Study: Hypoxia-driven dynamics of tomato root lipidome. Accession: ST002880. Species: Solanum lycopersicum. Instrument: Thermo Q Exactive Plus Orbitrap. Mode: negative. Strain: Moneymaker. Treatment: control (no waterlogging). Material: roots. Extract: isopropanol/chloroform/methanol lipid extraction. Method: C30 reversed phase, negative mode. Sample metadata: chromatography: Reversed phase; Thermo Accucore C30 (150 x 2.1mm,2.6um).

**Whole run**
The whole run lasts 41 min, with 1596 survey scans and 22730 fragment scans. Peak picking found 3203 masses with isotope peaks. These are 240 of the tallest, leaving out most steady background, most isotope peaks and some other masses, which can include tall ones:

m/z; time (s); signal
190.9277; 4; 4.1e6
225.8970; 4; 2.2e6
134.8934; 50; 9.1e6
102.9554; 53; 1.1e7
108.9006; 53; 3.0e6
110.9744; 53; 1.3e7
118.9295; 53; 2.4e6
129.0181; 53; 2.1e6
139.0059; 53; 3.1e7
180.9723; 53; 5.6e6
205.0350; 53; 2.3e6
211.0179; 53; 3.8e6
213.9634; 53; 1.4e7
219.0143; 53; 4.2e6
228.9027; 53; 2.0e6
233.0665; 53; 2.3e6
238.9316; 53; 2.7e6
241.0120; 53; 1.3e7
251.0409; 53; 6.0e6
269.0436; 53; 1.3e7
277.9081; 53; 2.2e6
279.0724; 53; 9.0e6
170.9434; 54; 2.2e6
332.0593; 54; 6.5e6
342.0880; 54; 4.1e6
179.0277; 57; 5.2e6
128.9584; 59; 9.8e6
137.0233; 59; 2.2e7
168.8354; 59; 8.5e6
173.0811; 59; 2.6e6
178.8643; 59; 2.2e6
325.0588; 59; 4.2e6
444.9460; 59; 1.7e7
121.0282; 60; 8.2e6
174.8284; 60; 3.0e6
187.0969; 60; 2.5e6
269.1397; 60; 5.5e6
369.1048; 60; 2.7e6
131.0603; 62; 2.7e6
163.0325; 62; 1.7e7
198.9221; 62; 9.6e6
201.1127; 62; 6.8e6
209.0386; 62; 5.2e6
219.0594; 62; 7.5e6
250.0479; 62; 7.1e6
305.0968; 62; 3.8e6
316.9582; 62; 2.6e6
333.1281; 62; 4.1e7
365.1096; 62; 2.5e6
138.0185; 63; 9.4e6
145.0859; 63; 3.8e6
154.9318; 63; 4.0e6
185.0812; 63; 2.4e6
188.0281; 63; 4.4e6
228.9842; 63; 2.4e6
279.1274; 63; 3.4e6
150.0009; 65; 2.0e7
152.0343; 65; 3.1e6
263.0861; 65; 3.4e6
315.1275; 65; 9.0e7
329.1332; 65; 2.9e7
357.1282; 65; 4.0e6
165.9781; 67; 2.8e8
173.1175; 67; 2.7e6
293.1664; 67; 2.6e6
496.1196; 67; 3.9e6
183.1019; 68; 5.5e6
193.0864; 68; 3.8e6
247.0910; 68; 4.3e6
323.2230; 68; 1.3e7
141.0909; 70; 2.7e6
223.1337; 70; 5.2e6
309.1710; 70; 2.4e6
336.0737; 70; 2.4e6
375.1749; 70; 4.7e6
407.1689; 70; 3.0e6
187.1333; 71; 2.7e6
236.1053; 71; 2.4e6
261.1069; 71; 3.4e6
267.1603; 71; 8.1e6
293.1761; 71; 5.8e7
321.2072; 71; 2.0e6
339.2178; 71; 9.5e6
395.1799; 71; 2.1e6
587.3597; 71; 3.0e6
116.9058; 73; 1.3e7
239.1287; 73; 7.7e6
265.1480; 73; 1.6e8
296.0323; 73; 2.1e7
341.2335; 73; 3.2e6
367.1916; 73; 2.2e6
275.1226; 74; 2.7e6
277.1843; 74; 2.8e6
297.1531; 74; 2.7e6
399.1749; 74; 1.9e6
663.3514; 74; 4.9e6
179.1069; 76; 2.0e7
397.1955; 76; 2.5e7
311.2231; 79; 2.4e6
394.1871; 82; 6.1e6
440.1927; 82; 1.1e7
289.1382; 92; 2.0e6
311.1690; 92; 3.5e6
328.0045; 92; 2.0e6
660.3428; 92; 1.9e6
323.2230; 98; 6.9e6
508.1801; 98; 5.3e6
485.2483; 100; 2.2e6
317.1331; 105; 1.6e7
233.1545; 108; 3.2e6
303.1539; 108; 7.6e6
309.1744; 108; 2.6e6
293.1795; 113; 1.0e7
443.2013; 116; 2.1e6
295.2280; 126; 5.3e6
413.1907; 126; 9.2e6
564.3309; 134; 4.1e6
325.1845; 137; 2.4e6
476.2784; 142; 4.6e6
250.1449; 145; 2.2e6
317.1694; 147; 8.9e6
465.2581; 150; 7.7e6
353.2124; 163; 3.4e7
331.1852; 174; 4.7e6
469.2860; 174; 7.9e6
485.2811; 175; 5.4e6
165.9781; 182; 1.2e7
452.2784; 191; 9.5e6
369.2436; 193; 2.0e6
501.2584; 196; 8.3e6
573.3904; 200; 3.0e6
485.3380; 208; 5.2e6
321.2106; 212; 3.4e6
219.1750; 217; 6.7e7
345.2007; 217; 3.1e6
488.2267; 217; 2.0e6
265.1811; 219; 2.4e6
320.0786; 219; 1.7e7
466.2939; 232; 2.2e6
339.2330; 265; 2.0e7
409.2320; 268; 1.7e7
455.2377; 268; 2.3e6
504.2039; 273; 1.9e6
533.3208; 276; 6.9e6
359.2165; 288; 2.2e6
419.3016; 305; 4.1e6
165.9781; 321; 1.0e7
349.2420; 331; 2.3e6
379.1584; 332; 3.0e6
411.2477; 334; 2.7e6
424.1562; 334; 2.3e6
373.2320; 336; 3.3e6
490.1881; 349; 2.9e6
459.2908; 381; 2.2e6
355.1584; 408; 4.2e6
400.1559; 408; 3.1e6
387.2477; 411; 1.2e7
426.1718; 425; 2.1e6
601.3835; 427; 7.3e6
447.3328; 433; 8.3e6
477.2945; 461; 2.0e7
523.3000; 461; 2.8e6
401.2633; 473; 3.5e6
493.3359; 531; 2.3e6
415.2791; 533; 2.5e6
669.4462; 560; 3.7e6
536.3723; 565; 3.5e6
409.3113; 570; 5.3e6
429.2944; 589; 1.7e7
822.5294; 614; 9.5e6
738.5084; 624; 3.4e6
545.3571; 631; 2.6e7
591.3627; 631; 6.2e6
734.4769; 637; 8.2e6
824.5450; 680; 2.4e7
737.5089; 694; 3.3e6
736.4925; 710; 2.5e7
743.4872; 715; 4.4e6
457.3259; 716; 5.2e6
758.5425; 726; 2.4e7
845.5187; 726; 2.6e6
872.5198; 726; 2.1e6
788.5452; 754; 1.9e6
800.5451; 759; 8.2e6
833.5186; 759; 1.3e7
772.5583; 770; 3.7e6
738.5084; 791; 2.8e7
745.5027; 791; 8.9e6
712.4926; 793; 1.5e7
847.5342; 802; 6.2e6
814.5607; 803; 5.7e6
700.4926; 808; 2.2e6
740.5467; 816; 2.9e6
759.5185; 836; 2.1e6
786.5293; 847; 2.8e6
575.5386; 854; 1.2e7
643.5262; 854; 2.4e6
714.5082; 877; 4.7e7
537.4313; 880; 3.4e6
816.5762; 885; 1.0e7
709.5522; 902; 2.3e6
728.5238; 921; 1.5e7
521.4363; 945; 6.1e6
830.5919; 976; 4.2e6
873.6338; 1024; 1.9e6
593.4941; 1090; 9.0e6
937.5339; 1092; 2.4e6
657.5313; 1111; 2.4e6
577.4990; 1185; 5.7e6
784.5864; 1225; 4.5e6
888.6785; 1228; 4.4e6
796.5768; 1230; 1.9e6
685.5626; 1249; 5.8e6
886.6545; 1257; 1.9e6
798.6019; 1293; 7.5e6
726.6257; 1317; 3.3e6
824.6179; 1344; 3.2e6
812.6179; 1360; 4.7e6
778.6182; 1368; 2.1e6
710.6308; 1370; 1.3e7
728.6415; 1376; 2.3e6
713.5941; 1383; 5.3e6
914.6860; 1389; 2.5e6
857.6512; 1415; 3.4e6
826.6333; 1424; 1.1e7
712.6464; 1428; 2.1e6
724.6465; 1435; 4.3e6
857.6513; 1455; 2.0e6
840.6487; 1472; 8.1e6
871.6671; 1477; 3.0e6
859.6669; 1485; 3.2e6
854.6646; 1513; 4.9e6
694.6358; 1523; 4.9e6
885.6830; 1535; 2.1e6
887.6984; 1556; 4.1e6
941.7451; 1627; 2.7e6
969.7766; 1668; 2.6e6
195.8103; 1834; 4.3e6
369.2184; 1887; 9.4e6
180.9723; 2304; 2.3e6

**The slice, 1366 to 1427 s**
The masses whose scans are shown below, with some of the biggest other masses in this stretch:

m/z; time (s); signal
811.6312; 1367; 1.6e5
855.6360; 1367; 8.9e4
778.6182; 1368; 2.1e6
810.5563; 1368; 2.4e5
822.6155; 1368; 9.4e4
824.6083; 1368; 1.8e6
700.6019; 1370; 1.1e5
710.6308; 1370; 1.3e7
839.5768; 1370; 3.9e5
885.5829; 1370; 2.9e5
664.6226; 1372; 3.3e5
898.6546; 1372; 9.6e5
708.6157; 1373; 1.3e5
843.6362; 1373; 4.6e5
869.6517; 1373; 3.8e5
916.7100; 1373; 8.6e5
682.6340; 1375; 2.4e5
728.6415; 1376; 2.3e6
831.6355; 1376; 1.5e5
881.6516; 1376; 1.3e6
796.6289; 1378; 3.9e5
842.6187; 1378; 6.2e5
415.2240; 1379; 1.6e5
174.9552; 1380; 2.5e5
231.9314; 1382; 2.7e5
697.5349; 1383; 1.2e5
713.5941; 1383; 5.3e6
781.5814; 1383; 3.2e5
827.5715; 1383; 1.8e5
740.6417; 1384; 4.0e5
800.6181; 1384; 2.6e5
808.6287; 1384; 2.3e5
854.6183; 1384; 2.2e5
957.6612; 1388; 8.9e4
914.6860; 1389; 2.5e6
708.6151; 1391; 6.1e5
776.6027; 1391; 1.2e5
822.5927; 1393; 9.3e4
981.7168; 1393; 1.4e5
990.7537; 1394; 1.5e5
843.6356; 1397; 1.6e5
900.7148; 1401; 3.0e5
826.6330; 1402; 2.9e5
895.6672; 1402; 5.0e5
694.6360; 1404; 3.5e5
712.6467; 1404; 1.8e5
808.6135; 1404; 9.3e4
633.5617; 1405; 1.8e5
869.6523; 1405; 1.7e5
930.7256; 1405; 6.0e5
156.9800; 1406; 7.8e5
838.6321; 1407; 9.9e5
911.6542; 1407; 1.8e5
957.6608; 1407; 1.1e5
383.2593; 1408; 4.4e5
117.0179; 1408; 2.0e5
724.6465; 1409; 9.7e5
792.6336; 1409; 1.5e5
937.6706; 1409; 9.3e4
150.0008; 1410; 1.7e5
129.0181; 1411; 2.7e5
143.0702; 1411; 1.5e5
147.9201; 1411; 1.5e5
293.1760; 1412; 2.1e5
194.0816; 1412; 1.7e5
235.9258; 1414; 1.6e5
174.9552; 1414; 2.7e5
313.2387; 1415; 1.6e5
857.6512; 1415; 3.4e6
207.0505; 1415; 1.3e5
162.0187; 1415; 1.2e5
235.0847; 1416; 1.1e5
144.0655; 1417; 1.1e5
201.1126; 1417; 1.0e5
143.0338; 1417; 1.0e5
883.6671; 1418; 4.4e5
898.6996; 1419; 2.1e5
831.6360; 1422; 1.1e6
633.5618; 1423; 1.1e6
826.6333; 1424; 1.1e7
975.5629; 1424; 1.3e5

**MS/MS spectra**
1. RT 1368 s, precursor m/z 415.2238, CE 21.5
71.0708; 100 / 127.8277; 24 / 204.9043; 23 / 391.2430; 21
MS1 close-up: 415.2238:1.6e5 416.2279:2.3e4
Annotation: Tentative composition C23H31N2O5-. This scan alone may not settle the call.

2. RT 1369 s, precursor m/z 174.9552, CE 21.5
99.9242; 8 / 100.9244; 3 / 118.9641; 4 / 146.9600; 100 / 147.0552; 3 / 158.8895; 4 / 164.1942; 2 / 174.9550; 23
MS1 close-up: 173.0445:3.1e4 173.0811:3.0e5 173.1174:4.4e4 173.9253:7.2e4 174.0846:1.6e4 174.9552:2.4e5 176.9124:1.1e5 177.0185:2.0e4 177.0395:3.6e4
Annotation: Likely inorganic or metal-containing ion.

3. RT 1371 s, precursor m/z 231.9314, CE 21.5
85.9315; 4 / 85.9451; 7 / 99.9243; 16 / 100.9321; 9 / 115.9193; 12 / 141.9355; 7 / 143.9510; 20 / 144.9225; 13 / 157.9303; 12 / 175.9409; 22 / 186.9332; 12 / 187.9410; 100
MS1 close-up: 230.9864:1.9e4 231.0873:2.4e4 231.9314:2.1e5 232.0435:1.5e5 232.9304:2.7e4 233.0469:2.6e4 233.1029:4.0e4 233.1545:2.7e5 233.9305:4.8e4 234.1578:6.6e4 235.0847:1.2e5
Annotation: Likely inorganic or metal-containing ion.

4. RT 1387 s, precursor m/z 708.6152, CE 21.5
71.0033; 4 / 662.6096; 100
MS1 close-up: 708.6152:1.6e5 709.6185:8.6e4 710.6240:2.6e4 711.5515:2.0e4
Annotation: The ion is C43H82NO6-.

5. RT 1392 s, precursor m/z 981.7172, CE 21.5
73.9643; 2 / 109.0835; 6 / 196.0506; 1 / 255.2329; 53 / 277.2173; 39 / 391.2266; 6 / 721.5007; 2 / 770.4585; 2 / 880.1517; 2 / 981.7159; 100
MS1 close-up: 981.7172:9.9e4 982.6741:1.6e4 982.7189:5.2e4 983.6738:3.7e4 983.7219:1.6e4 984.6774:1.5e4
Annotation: Fragments: 721.5007 C38H74O10P-, 391.2266 C26H31O3-, 277.2173 C18H29O2-, 255.2329 C16H31O2-. C56H102O11P-; most likely C56H103O11P as [M-H]-. No structure assigned. Likely class: Glycerophospholipids.
Possible structures for C56H103O11P [M-H]- (probability):
  CCC=CCC=CCC=CCCCCCCCC(=O)OCC(COP(=O)(O)OCC(CO)OC(=O)CCCCCCCCCCCCCCC)OC(=O)CCCCCCCCCCCCCCC 0.13
  CCC=CCC=CCC=CCCCCCCCC(=O)OC(COC(=O)CCCCCCCCCCCCCCC)COP(=O)(O)OCC(CO)OC(=O)CCCCCCCCCCCCCCC 0.12
  something else 0.75

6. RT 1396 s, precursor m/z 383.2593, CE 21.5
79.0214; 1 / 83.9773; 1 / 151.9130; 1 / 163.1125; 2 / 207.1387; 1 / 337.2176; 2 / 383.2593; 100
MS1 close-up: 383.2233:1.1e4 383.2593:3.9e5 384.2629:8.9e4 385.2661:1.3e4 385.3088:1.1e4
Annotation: Fragment formulas: 337.2176 C23H29O2-, 207.1387 C13H19O2-, 163.1125 C11H15O-. C25H35O3-; most likely C25H36O3 as [M-H]-. No structure assigned. Likely class: Benzene and substituted derivatives.

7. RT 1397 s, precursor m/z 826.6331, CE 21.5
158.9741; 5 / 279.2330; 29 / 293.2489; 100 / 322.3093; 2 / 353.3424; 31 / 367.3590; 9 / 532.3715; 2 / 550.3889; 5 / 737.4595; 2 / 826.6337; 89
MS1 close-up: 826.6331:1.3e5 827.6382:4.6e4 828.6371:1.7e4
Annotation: Fragment formulas: 550.3889 C28H57NO7P-, 367.3590 C24H47O2-, 353.3424 C23H45O2-, 293.2489 C19H33O2-, 279.2330 C18H31O2-. Lipid PE 42:2 (C47H90NO8P, [M-H]-); chains and positions are not fixed.

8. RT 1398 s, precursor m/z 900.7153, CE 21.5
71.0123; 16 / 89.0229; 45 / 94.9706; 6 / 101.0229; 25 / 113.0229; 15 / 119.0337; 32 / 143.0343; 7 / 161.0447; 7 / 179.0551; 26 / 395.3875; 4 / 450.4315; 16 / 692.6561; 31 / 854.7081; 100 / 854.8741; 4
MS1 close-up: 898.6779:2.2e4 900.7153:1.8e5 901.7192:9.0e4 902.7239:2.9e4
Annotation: Fragments: 854.7081 C50H96NO9-, 692.6561 C44H86NO4-, 179.0551 C6H11O6-. The ion is C51H98NO11-.

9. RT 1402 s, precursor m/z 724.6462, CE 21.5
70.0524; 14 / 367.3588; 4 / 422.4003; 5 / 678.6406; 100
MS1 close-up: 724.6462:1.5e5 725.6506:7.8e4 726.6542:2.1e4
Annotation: Assigned ions: 678.6406 C43H84NO4-, 422.4003 C27H52NO2-. The ion is C44H86NO6-. Likely class: Sphingolipids.

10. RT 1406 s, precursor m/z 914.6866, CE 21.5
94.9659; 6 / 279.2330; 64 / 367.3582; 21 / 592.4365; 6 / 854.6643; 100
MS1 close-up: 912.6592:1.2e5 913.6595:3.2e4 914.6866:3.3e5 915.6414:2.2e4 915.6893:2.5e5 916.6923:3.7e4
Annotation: Assigned product ions: 854.6643 C49H93NO8P-, 367.3582 C24H47O2-, 279.2330 C18H31O2-. Lipid: PC 18:2_24:0 (C50H96NO8P, [M+HCOO]-). Chain lengths come from the fragments; sn-positions and double-bond positions are open.

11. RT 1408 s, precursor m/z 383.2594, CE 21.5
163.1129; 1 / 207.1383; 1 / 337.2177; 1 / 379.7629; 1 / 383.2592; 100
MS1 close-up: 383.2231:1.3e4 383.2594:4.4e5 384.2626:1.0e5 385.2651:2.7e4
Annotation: Fragments: 337.2177 C23H29O2-, 207.1383 C13H19O2-, 163.1129 C11H15O-. The ion is C25H35O3-.
Possible structures for C25H36O3 [M-H]- (probability):
  CCOC(c1cc(C)cc(C(C)(C)C)c1O)c1cc(C)cc(C(C)(C)C)c1O 0.14
  something else 0.86

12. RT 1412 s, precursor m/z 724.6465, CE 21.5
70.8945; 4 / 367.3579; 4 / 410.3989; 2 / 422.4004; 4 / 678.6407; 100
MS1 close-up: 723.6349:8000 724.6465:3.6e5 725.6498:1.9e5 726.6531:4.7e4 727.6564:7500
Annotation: The ion is C44H86NO6-. Likely class: Sphingolipids.

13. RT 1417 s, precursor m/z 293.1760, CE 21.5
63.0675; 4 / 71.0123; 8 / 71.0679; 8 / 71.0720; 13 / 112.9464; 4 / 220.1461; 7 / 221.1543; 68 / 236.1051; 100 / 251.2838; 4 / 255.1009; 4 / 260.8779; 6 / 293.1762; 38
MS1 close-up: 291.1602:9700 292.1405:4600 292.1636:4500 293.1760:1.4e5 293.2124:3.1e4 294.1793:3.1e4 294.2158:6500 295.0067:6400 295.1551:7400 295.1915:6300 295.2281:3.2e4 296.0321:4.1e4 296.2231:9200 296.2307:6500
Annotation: C17H25O4-; most likely C17H26O4 as [M-H]-. No structure assigned.
Possible structures for C17H26O4 [M-H]- (probability):
  CC(C)(C)C1=CC(O)(CCC(=O)O)C=C(C(C)(C)C)C1=O 0.37
  CCOC(=O)C1=CC(O)(C(C)(C)C)C(=O)C(C(C)(C)C)=C1 0.04
  (3,5-ditert-butyl-4-hydroxyphenyl) 3-hydroxypropanoate, CC(C)(C)c1cc(OC(=O)CCO)cc(C(C)(C)C)c1O 0.04
  something else 0.55

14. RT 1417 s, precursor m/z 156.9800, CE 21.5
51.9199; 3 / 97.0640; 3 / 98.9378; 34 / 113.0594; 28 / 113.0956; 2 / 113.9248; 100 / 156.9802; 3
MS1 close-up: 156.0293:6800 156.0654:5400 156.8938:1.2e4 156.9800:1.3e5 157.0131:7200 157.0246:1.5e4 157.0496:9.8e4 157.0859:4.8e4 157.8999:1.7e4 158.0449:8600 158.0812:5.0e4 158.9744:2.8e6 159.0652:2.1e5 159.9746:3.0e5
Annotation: Likely inorganic or metal-containing ion. The spectrum may be mixed.

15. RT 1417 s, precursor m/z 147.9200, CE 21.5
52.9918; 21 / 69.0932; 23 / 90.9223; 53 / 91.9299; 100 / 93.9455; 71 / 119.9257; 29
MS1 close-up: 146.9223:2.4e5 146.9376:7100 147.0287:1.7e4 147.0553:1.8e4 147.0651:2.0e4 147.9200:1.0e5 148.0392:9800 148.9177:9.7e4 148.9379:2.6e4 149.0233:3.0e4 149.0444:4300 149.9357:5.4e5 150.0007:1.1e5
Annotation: Likely inorganic or metal-containing ion.

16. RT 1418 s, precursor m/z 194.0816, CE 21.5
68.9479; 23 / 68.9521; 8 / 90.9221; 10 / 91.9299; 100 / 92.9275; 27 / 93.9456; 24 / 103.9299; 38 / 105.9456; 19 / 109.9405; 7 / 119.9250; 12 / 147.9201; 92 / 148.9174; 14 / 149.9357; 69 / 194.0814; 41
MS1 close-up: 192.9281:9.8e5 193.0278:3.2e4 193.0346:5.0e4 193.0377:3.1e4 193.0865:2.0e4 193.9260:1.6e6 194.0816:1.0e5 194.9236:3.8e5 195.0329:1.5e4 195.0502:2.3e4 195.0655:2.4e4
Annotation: Likely inorganic or metal-containing ion. The spectrum may be mixed.

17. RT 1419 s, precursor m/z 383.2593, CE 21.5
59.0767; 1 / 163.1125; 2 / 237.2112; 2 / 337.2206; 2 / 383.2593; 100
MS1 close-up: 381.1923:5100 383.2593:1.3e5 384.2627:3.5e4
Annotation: C25H35O3-; most likely C25H36O3 as [M-H]-. No structure assigned.

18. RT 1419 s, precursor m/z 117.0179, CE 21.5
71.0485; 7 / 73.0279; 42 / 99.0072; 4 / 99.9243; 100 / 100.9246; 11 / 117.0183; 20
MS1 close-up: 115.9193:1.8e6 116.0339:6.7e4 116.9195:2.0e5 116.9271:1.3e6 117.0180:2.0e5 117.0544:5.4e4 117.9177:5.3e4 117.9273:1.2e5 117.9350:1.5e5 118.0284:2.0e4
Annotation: Likely inorganic or metal-containing ion. The spectrum may be mixed.

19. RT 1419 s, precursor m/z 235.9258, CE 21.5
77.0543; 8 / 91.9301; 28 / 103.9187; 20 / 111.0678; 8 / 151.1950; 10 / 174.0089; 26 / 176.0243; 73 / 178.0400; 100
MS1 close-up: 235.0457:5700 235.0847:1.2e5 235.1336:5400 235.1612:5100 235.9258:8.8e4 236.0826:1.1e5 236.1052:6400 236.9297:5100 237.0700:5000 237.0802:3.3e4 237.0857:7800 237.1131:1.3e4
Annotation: Likely inorganic or metal-containing ion. This scan alone may not settle the call. The spectrum may be mixed.

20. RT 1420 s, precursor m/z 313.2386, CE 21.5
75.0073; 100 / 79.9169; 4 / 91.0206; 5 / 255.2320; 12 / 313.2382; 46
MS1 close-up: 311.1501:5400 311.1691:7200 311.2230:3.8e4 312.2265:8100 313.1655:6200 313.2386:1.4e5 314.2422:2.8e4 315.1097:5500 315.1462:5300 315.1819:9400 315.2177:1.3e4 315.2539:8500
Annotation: C18H33O4-; most likely C18H34O4 as [M-H]-. No structure assigned. Much of the strong signal is not assigned to this ion.

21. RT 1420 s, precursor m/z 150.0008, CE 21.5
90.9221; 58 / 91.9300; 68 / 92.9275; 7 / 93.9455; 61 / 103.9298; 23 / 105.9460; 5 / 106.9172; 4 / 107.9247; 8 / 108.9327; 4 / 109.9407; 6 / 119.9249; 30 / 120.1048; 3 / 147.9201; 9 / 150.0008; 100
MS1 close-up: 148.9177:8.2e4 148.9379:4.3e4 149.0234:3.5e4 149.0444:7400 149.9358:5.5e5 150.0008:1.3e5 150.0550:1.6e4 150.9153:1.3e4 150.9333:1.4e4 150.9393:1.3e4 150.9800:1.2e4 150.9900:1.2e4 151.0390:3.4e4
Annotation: Likely inorganic or metal-containing ion. The spectrum may be mixed.

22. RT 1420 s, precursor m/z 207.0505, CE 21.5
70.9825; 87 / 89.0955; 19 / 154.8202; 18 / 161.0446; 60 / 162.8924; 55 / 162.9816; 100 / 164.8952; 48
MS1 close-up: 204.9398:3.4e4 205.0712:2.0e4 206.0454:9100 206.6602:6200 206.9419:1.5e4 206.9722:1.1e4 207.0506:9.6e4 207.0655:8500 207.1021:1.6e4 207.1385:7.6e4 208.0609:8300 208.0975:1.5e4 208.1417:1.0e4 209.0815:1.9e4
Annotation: Likely inorganic or metal-containing ion. The spectrum may be mixed.

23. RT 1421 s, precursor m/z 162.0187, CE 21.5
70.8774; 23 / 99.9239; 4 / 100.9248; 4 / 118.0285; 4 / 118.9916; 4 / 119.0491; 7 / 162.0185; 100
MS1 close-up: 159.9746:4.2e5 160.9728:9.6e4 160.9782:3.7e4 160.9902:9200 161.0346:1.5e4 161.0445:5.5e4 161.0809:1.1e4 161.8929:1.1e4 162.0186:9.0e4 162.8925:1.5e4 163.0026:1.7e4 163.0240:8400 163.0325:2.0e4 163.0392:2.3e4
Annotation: Likely inorganic or metal-containing ion. This scan alone may not settle the call.

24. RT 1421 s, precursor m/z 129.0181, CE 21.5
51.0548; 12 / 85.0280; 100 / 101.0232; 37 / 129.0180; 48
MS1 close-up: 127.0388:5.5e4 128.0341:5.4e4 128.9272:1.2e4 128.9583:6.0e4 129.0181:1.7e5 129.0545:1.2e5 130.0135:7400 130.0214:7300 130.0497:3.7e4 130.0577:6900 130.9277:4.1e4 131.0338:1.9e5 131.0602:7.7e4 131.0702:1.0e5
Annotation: Likely inorganic or metal-containing ion. This scan alone may not settle the call. The spectrum may be mixed.

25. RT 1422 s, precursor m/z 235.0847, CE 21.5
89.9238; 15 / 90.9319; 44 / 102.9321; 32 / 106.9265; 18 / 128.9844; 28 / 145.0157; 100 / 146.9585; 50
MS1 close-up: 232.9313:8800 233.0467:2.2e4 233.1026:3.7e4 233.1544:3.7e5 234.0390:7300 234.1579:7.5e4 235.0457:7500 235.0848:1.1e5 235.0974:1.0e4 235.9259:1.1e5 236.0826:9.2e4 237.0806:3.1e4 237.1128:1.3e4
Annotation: Likely inorganic or metal-containing ion. This scan alone may not settle the call.

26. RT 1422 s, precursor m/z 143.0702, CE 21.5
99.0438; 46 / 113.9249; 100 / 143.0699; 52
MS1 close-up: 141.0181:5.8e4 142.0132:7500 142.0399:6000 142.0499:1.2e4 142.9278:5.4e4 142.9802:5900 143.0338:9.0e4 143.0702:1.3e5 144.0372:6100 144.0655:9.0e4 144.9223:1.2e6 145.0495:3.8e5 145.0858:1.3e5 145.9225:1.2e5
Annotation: Likely inorganic or metal-containing ion. This scan alone may not settle the call. The spectrum may be mixed.

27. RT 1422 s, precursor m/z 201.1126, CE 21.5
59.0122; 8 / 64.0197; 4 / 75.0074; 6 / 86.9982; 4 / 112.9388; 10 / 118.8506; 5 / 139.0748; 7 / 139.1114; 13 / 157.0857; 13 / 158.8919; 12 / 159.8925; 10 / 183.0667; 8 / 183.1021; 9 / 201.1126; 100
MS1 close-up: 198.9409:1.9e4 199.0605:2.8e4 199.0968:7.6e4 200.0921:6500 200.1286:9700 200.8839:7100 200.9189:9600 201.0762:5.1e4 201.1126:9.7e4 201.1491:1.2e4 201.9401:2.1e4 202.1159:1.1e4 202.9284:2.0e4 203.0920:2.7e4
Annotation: Precursor loses H2O to 183.1021. C10H17O4-; most likely C10H18O4 as [M-H]-. No structure assigned.

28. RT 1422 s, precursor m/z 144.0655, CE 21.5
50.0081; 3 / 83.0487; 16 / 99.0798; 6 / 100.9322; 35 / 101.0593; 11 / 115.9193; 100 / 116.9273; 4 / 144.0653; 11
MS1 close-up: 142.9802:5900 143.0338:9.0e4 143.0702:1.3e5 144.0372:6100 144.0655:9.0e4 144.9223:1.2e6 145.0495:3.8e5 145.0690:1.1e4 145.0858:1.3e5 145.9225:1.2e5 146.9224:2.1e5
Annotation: Likely inorganic or metal-containing ion.

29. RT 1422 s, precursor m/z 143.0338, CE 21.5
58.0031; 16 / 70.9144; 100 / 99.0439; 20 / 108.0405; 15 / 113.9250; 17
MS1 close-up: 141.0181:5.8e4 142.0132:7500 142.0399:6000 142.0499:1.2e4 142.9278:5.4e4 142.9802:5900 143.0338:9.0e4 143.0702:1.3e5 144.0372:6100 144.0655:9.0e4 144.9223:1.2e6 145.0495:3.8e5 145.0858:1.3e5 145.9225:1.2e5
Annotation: Likely inorganic or metal-containing ion. This scan alone may not settle the call. The spectrum may be mixed.

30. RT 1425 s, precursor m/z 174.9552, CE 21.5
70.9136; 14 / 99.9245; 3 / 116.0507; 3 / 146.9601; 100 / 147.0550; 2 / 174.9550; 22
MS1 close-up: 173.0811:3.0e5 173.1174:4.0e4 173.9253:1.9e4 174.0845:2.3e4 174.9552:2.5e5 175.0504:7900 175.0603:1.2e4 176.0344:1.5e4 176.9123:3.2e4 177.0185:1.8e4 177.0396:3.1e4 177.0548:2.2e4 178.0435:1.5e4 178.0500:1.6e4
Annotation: Likely inorganic or metal-containing ion.

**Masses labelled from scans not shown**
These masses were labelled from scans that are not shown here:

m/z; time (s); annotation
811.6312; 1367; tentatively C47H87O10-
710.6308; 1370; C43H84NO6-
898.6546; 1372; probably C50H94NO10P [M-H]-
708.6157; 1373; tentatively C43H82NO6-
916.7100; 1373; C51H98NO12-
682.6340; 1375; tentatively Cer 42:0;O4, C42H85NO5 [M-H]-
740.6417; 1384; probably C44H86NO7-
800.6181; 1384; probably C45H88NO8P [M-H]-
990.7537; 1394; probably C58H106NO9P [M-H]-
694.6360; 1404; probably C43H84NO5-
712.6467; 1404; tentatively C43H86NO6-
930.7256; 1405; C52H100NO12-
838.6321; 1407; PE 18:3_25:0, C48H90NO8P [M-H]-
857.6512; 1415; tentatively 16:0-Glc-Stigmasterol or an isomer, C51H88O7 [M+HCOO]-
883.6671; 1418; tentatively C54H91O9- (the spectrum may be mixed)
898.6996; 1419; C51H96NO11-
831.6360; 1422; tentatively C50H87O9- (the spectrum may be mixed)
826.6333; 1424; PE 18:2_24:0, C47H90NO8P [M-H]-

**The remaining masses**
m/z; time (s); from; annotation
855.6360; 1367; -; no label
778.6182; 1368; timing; probably [M+HCOO+HCOONa]- of the molecule that gives 710.6308 (C42H83NO4)
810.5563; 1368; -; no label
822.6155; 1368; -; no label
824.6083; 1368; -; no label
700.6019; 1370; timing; probably [M+Cl]- of the molecule that gives 710.6308 (C42H83NO4)
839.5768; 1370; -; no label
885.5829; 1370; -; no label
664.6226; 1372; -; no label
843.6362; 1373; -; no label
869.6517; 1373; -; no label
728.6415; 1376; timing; probably [M+HCOO]- of the molecule that gives 682.6340 (tentatively Cer 42:0;O4)
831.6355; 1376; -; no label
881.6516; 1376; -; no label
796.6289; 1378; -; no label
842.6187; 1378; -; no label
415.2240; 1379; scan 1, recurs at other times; tentatively C23H31N2O5- (perhaps background, or a peak's tail)
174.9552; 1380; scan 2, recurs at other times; probably an inorganic or metal-containing ion (perhaps background, or a peak's tail)
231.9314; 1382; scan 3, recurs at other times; probably an inorganic or metal-containing ion (perhaps background, or a peak's tail)
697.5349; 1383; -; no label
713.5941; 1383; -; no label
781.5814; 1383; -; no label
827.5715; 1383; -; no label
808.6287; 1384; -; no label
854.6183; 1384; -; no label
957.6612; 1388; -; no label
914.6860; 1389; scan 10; PC 18:2_24:0, C50H96NO8P [M+HCOO]-
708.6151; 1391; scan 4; C43H82NO6-
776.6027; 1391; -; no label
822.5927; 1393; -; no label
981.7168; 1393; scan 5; probably C56H103O11P [M-H]-
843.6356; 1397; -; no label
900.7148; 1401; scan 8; C51H98NO11-
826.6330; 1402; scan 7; PE 42:2, C47H90NO8P [M-H]-
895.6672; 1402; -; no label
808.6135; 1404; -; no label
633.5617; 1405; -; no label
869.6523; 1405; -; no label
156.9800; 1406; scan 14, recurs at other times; probably an inorganic or metal-containing ion (perhaps background, or a peak's tail)
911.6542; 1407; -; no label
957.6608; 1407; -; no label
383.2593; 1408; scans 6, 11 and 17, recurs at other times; probably C25H36O3 [M-H]- (perhaps background, or a peak's tail)
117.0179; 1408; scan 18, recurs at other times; probably an inorganic or metal-containing ion (perhaps background, or a peak's tail)
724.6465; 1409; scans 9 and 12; C44H86NO6-
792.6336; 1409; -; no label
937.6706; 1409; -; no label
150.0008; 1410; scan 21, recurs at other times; probably an inorganic or metal-containing ion (perhaps background, or a peak's tail)
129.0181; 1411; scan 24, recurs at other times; probably an inorganic or metal-containing ion (perhaps background, or a peak's tail)
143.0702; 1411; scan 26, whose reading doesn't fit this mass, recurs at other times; no label (perhaps background, or a peak's tail)
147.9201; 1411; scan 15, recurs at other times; probably an inorganic or metal-containing ion (perhaps background, or a peak's tail)
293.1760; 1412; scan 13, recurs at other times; probably C17H26O4 [M-H]- (perhaps background, or a peak's tail)
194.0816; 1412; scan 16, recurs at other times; probably an inorganic or metal-containing ion (perhaps background, or a peak's tail)
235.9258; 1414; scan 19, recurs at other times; probably an inorganic or metal-containing ion (perhaps background, or a peak's tail)
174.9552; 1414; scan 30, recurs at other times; probably an inorganic or metal-containing ion (perhaps background, or a peak's tail)
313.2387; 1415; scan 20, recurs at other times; probably C18H34O4 [M-H]- (the spectrum may be mixed) (perhaps background, or a peak's tail)
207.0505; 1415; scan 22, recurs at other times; probably an inorganic or metal-containing ion (perhaps background, or a peak's tail)
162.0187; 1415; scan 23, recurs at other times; probably an inorganic or metal-containing ion (perhaps background, or a peak's tail)
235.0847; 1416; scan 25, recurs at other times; probably an inorganic or metal-containing ion (perhaps background, or a peak's tail)
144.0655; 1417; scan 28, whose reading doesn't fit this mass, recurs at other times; no label (perhaps background, or a peak's tail)
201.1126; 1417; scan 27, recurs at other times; probably C10H18O4 [M-H]- (perhaps background, or a peak's tail)
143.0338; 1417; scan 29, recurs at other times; probably an inorganic or metal-containing ion (perhaps background, or a peak's tail)
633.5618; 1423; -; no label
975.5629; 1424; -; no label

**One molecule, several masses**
- At 1370 s, 3 masses probably come from one molecule, C42H83NO4: 710.6308 [M+HCOO]-, 700.6019 [M+Cl]- and 778.6182 [M+HCOO+HCOONa]-.
- At 1375 s, 2 masses probably come from one molecule, tentatively Cer 42:0;O4 (C42H85NO5): 682.6340 [M-H]- and 728.6415 [M+HCOO]-.